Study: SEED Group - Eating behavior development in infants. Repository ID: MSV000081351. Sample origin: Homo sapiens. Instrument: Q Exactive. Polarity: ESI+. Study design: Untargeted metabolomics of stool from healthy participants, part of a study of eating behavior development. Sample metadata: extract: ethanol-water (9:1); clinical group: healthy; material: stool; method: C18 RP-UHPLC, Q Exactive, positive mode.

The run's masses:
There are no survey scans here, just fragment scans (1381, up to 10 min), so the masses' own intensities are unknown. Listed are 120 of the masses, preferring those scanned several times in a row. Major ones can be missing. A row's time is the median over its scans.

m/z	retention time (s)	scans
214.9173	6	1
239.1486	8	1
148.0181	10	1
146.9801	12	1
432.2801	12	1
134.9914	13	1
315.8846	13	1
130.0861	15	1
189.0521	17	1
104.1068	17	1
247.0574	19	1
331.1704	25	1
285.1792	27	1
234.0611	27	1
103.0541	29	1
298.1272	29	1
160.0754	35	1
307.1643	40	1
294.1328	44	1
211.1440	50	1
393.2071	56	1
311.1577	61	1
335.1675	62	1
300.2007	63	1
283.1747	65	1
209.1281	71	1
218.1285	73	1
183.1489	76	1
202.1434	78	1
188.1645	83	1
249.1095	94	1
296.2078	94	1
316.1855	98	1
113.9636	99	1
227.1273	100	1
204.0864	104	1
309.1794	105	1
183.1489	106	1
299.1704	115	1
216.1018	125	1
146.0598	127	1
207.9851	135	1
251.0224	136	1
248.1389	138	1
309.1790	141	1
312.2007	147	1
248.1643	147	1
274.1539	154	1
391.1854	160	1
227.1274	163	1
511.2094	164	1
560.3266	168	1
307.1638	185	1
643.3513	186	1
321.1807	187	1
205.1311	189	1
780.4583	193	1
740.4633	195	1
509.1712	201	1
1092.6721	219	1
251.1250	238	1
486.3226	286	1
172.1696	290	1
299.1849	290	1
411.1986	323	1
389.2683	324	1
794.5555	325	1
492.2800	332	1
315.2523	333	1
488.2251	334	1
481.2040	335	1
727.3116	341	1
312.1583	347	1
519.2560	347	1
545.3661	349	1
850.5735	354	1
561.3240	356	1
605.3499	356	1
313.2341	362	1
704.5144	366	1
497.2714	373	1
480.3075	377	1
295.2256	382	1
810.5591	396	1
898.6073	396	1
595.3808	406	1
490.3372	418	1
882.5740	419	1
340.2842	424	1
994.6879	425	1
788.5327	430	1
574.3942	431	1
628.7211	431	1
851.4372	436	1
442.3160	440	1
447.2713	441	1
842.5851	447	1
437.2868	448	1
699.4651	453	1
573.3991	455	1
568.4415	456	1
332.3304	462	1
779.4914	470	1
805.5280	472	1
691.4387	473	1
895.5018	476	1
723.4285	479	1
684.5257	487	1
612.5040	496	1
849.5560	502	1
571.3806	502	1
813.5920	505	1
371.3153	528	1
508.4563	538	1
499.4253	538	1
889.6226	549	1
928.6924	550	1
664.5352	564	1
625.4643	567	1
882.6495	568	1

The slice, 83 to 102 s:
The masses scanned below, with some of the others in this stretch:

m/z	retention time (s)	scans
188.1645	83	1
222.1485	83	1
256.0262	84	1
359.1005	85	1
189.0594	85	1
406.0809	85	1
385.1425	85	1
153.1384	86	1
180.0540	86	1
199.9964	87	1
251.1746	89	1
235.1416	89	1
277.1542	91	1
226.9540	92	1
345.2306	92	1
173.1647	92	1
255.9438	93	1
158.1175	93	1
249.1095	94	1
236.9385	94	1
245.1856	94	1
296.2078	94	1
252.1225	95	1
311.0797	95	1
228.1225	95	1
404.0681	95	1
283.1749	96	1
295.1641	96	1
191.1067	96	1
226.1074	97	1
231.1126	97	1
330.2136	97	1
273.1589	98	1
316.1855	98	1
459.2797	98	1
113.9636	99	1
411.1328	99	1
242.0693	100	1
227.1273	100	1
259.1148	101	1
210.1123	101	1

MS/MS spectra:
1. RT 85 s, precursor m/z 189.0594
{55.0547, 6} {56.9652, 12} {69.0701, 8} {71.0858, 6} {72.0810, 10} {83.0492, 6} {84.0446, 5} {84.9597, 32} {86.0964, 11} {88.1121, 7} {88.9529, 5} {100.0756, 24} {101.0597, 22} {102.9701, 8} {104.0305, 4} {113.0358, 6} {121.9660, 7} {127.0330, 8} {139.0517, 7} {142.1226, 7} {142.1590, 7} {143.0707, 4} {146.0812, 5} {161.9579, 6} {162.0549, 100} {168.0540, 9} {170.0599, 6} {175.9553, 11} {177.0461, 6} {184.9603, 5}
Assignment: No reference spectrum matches. No formula scored well. Fragments with one fitting formula: 101.0597 C5H9O2+, 83.0492 C5H7O+, 71.0858 C5H11+, 69.0701 C5H9+, 55.0547 C4H7+.

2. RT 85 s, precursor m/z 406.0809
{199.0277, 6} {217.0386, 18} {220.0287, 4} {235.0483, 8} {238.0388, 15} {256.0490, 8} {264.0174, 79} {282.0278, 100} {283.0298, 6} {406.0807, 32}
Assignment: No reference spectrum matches. No formula scored well.

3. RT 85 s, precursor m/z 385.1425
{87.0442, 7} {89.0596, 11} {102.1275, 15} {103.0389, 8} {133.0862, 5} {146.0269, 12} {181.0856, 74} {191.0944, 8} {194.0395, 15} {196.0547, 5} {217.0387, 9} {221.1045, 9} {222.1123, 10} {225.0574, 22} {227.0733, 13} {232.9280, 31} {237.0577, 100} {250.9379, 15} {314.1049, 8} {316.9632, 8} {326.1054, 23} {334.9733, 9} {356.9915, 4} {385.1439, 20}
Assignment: Ion formula probably C17H25N2O6S+. Estimated probability 0.72.
Annotated peaks: 87.0442 = C4H7O2+; 89.0596 = C4H9O2+; 102.1275 = C6H16N+; 103.0389 = C4H7O3+; 146.0269 = C5H8NO2S+; 181.0856 = C10H13O3+; 194.0395 = C10H10O2S+•; 222.1123 = C12H16NO3+; 225.0574 = C11H13O3S+; 227.0733 = C11H15O3S+; 237.0577 = C12H13O3S+; 314.1049 = C14H20NO5S+ loss of C3H5NO; 326.1054 = C15H20NO5S+ loss of C2H5NO; 385.1439 = C17H25N2O6S+ (precursor)

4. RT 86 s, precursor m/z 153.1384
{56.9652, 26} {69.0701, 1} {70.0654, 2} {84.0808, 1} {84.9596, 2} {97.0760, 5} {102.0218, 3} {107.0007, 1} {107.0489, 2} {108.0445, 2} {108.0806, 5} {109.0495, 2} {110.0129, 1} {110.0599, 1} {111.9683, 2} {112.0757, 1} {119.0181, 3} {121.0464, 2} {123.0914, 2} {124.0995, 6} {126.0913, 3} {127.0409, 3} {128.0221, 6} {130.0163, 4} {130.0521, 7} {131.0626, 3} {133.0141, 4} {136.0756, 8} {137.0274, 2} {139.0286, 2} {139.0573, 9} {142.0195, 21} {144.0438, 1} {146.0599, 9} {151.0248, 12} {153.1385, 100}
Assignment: Ion formula probably C9H17N2+. This scan alone may not settle the call.

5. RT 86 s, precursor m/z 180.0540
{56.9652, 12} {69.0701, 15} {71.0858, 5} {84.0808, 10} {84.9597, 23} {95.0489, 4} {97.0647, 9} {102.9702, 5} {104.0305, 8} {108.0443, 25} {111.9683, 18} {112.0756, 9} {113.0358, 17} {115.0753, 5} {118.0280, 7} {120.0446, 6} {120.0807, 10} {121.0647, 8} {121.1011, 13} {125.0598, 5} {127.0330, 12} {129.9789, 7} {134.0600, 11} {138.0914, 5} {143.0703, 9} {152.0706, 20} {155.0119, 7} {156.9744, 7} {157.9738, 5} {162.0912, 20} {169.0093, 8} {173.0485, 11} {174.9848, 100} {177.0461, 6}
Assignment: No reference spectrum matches. No formula scored well. Fragments with one fitting formula: 108.0443 C6H6NO+.

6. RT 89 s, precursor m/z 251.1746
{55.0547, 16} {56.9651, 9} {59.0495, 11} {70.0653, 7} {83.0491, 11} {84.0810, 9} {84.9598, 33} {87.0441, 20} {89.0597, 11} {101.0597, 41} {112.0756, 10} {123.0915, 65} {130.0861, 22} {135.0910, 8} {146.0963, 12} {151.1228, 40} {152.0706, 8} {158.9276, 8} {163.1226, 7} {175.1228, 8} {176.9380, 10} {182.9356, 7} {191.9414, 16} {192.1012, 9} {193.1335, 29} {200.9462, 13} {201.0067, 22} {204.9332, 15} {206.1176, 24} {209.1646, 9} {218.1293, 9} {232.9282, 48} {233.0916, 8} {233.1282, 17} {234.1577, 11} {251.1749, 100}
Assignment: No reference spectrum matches. No formula scored well. Neutral losses: C2H2O to 209.1646, C2H7N to 206.1176, C3H9N to 192.1012. Fragments with one fitting formula: 163.1226 C10H15N2+, 152.0706 C8H10NO2+, 151.1228 C9H15N2+, 146.0963 C10H12N+, 135.0910 C8H11N2+, 130.0861 C6H12NO2+, 123.0915 C7H11N2+, 112.0756 C6H10NO+, 101.0597 C5H9O2+, 89.0597 C4H9O2+, 87.0441 C4H7O2+, 84.0810 C5H10N+, 83.0491 C5H7O+, 70.0653 C4H8N+, 59.0495 C3H7O+, 55.0547 C4H7+. Often a marker: 89.0597 (polyethylene glycol unit); isomers are possible.

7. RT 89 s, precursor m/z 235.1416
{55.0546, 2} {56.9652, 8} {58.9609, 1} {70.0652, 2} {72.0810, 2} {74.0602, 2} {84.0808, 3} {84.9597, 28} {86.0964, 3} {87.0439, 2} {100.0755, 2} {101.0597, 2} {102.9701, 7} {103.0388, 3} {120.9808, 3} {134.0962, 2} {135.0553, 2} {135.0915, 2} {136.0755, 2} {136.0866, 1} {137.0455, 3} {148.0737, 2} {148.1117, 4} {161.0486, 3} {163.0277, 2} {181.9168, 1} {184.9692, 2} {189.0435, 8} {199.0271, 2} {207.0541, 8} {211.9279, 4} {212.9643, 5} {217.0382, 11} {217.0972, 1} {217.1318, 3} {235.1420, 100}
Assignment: Composition C11H20N2NaO2+; not identified further. This ion alone may not settle the call.

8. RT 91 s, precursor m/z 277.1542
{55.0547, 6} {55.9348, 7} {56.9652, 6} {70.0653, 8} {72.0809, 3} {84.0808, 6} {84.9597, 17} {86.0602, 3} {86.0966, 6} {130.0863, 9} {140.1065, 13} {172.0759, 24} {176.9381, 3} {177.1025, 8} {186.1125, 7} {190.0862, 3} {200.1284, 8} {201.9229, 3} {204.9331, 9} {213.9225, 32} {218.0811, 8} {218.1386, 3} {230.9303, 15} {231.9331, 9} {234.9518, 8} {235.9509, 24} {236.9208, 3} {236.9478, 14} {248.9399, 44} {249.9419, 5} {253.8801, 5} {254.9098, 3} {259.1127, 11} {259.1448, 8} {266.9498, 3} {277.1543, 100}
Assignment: Ion formula probably C15H21N2O3+. This ion alone may not settle the call.

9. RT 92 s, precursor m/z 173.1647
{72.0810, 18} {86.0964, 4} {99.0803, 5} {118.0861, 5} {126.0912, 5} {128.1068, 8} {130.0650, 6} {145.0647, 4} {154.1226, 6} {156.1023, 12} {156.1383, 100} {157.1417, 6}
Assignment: Likely formula C9H20N2O ([M+H]+, ion C9H21N2O+). Estimated probability 0.81.
Annotated peaks: 72.0810 = C4H10N+; 86.0964 = C5H12N+ loss of C4H9NO; 99.0803 = C6H11O+ loss of C3H10N2; 128.1068 = C7H14NO+ loss of C2H7N; 156.1383 = C9H18NO+ loss of NH3
Structure candidates for C9H20N2O [M+H]+, most likely first: N-(3-aminopropyl)hexanamide, CCCCCC(=O)NCCCN (in silico), p=0.13; N-(3-aminopropyl)-2,3-dimethylbutanamide, CC(C)C(C)C(=O)NCCCN, p=0.05; N-(3-aminopropyl)-3-methylpentanamide, CCC(C)CC(=O)NCCCN, p=0.03; something else, p=0.79

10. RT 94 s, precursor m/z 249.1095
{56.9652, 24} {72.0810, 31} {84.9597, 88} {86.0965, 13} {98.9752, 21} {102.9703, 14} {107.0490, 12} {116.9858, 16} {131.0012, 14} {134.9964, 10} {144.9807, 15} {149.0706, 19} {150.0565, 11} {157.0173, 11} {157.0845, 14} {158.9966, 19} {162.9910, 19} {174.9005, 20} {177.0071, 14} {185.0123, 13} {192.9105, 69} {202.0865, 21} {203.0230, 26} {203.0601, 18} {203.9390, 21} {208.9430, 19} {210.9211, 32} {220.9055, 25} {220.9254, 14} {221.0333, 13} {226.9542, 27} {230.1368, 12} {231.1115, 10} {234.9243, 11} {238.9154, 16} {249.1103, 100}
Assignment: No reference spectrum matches. No formula scored well. Fragments with one fitting formula: 107.0490 C7H7O+, 86.0965 C5H12N+, 72.0810 C4H10N+. Often a marker: 86.0965 (leucine or isoleucine immonium); isomers are possible.

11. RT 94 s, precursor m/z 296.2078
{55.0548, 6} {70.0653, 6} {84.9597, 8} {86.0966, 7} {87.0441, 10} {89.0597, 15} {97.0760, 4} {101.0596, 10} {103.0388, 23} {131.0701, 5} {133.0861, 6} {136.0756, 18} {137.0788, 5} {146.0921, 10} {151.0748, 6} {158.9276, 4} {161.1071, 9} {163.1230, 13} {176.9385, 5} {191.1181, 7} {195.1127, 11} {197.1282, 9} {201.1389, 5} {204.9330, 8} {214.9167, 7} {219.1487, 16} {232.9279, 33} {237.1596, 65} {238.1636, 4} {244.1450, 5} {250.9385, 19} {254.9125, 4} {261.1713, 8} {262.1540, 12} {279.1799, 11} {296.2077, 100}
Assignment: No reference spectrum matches. No formula scored well. Neutral losses: H2O + NH3 to 261.1713. Fragments with one fitting formula: 163.1230 C10H15N2+, 161.1071 C10H13N2+, 146.0921 C5H12N3O2+, 97.0760 C5H9N2+, 89.0597 C4H9O2+, 87.0441 C4H7O2+, 86.0966 C5H12N+, 70.0653 C4H8N+, 55.0548 C4H7+. Often a marker: 89.0597 (polyethylene glycol unit); isomers are possible.

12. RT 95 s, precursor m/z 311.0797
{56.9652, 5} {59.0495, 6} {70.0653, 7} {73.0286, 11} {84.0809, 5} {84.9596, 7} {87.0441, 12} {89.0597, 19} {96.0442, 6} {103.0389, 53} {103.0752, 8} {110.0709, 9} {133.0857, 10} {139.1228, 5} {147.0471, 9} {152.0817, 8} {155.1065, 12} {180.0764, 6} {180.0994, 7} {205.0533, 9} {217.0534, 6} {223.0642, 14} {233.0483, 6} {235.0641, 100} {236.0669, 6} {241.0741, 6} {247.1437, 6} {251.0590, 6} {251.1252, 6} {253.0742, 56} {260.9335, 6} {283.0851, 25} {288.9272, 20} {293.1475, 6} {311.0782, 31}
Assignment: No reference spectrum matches. No formula scored well. Neutral losses: CO to 283.0851. Fragments with one fitting formula: 155.1065 C9H15O2+, 152.0817 C7H10N3O+, 110.0709 C5H8N3+, 103.0752 C5H11O2+, 103.0389 C4H7O3+, 96.0442 C5H6NO+, 89.0597 C4H9O2+, 87.0441 C4H7O2+, 84.0809 C5H10N+, 73.0286 C3H5O2+, 70.0653 C4H8N+, 59.0495 C3H7O+. Often a marker: 89.0597 (polyethylene glycol unit); isomers are possible.

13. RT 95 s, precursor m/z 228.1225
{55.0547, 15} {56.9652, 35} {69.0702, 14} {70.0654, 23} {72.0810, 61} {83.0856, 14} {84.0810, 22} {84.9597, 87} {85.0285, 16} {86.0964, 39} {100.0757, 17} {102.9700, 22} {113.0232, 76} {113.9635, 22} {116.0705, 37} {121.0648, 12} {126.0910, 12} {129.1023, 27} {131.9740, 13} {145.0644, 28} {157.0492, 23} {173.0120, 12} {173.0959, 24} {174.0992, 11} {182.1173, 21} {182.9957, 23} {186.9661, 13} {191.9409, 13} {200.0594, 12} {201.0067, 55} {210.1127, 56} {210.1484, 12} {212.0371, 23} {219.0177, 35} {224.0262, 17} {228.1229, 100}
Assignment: Likely formula C11H17NO4 ([M+H]+, ion C11H18NO4+). Estimated probability 0.81.
Annotated peaks: 55.0547 = C4H7+; 69.0702 = C5H9+; 70.0654 = C4H8N+; 72.0810 = C4H10N+; 83.0856 = C6H11+; 84.0810 = C5H10N+; 85.0285 = C4H5O2+; 86.0964 = C5H12N+; 100.0757 = C5H10NO+; 113.0232 = C5H5O3+; 116.0705 = C5H10NO2+; 121.0648 = C8H9O+; 126.0910 = C7H12NO+; 145.0644 = C10H9O+; 157.0492 = C7H9O4+ loss of C4H9N; 182.1173 = C10H16NO2+ loss of CH2O2; 210.1127 = C11H16NO3+ loss of H2O; 228.1229 = C11H18NO4+ (precursor)

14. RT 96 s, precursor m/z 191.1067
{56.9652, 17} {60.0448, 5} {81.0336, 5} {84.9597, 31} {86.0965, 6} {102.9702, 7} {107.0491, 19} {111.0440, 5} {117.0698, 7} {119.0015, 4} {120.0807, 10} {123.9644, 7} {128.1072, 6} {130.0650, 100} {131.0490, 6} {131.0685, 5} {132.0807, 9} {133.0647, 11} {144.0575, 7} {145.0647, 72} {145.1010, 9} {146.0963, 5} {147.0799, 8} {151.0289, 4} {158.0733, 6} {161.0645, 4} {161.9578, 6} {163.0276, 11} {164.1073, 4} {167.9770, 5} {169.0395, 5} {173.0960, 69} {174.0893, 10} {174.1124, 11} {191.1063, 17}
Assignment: Composition C12H15O2+; not identified further. May be an in-source fragment.

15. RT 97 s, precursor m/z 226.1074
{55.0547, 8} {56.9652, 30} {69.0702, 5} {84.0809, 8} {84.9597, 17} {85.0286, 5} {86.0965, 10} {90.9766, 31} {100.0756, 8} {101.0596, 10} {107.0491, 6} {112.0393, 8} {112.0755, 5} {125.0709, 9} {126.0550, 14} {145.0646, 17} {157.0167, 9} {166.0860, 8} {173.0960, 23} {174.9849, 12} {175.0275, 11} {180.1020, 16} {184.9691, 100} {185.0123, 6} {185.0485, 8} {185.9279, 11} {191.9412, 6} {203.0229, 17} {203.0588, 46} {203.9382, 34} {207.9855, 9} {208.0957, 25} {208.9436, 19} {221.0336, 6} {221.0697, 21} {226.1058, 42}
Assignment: Composition C11H16NO4+; not identified further. This scan alone may not settle the call. Much of the strong signal is not assigned to this ion.

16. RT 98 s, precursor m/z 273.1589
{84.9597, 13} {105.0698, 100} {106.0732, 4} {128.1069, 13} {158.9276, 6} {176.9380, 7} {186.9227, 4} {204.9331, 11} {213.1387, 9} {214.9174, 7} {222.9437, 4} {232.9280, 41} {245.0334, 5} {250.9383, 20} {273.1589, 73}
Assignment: Ion formula probably C16H21N2O2+. Estimated probability 0.61.
Annotated peaks: 105.0698 = C8H9+; 128.1069 = C7H14NO+; 213.1387 = C14H17N2+ loss of C2H4O2; 273.1589 = C16H21N2O2+ (precursor)

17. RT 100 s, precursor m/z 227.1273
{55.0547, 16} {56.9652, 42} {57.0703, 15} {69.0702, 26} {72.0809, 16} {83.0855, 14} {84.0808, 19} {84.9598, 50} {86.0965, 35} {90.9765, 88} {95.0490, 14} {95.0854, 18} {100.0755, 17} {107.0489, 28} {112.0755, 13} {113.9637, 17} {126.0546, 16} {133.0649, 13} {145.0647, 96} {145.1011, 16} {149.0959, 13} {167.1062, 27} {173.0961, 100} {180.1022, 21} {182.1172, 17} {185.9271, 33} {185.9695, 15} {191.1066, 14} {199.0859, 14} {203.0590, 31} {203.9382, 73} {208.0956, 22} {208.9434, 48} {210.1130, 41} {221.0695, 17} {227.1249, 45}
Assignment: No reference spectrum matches. No formula scored well. Neutral losses: 2 H2O to 191.1066, 3 H2O to 173.0961, C2H4O2 to 167.1062, C5H8O4 to 95.0854. Fragments with one fitting formula: 149.0959 C10H13O+, 107.0489 C7H7O+, 95.0854 C7H11+, 95.0490 C6H7O+, 86.0965 C5H12N+, 84.0808 C5H10N+, 83.0855 C6H11+, 72.0809 C4H10N+, 69.0702 C5H9+, 57.0703 C4H9+, 55.0547 C4H7+. Often a marker: 86.0965 (leucine or isoleucine immonium), 84.0808 (lysine or pipecolate immonium); isomers are possible.

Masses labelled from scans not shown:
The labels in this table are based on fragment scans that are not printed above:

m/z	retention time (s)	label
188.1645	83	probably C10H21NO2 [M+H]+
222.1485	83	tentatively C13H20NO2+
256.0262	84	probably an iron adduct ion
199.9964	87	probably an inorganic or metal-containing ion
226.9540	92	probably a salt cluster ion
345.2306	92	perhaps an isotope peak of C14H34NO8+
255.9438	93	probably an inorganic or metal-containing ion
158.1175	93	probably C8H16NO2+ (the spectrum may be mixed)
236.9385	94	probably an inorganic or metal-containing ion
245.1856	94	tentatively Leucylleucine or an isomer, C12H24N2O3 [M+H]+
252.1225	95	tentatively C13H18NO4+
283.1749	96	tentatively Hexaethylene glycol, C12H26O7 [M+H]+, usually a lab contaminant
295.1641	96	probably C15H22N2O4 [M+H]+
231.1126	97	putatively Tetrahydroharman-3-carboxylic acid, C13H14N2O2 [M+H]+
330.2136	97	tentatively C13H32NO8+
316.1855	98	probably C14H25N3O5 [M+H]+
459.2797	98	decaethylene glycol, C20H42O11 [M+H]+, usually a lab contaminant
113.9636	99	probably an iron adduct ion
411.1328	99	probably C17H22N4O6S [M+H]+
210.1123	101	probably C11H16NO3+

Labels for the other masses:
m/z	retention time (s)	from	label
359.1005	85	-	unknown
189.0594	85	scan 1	unknown
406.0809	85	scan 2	unknown
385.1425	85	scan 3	tentatively C17H25N2O6S+
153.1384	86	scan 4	tentatively C9H17N2+
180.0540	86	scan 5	unknown
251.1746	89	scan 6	unknown
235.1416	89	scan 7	probably C11H20N2NaO2+
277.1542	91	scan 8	tentatively C15H21N2O3+
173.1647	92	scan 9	probably C9H20N2O [M+H]+
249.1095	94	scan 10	unknown
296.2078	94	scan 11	unknown
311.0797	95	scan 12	unknown
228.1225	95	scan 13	probably C11H17NO4 [M+H]+
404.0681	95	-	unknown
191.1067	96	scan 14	probably C12H15O2+
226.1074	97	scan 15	probably C11H16NO4+ (the spectrum may be mixed)
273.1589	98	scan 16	tentatively C16H21N2O2+
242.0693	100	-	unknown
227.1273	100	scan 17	unknown
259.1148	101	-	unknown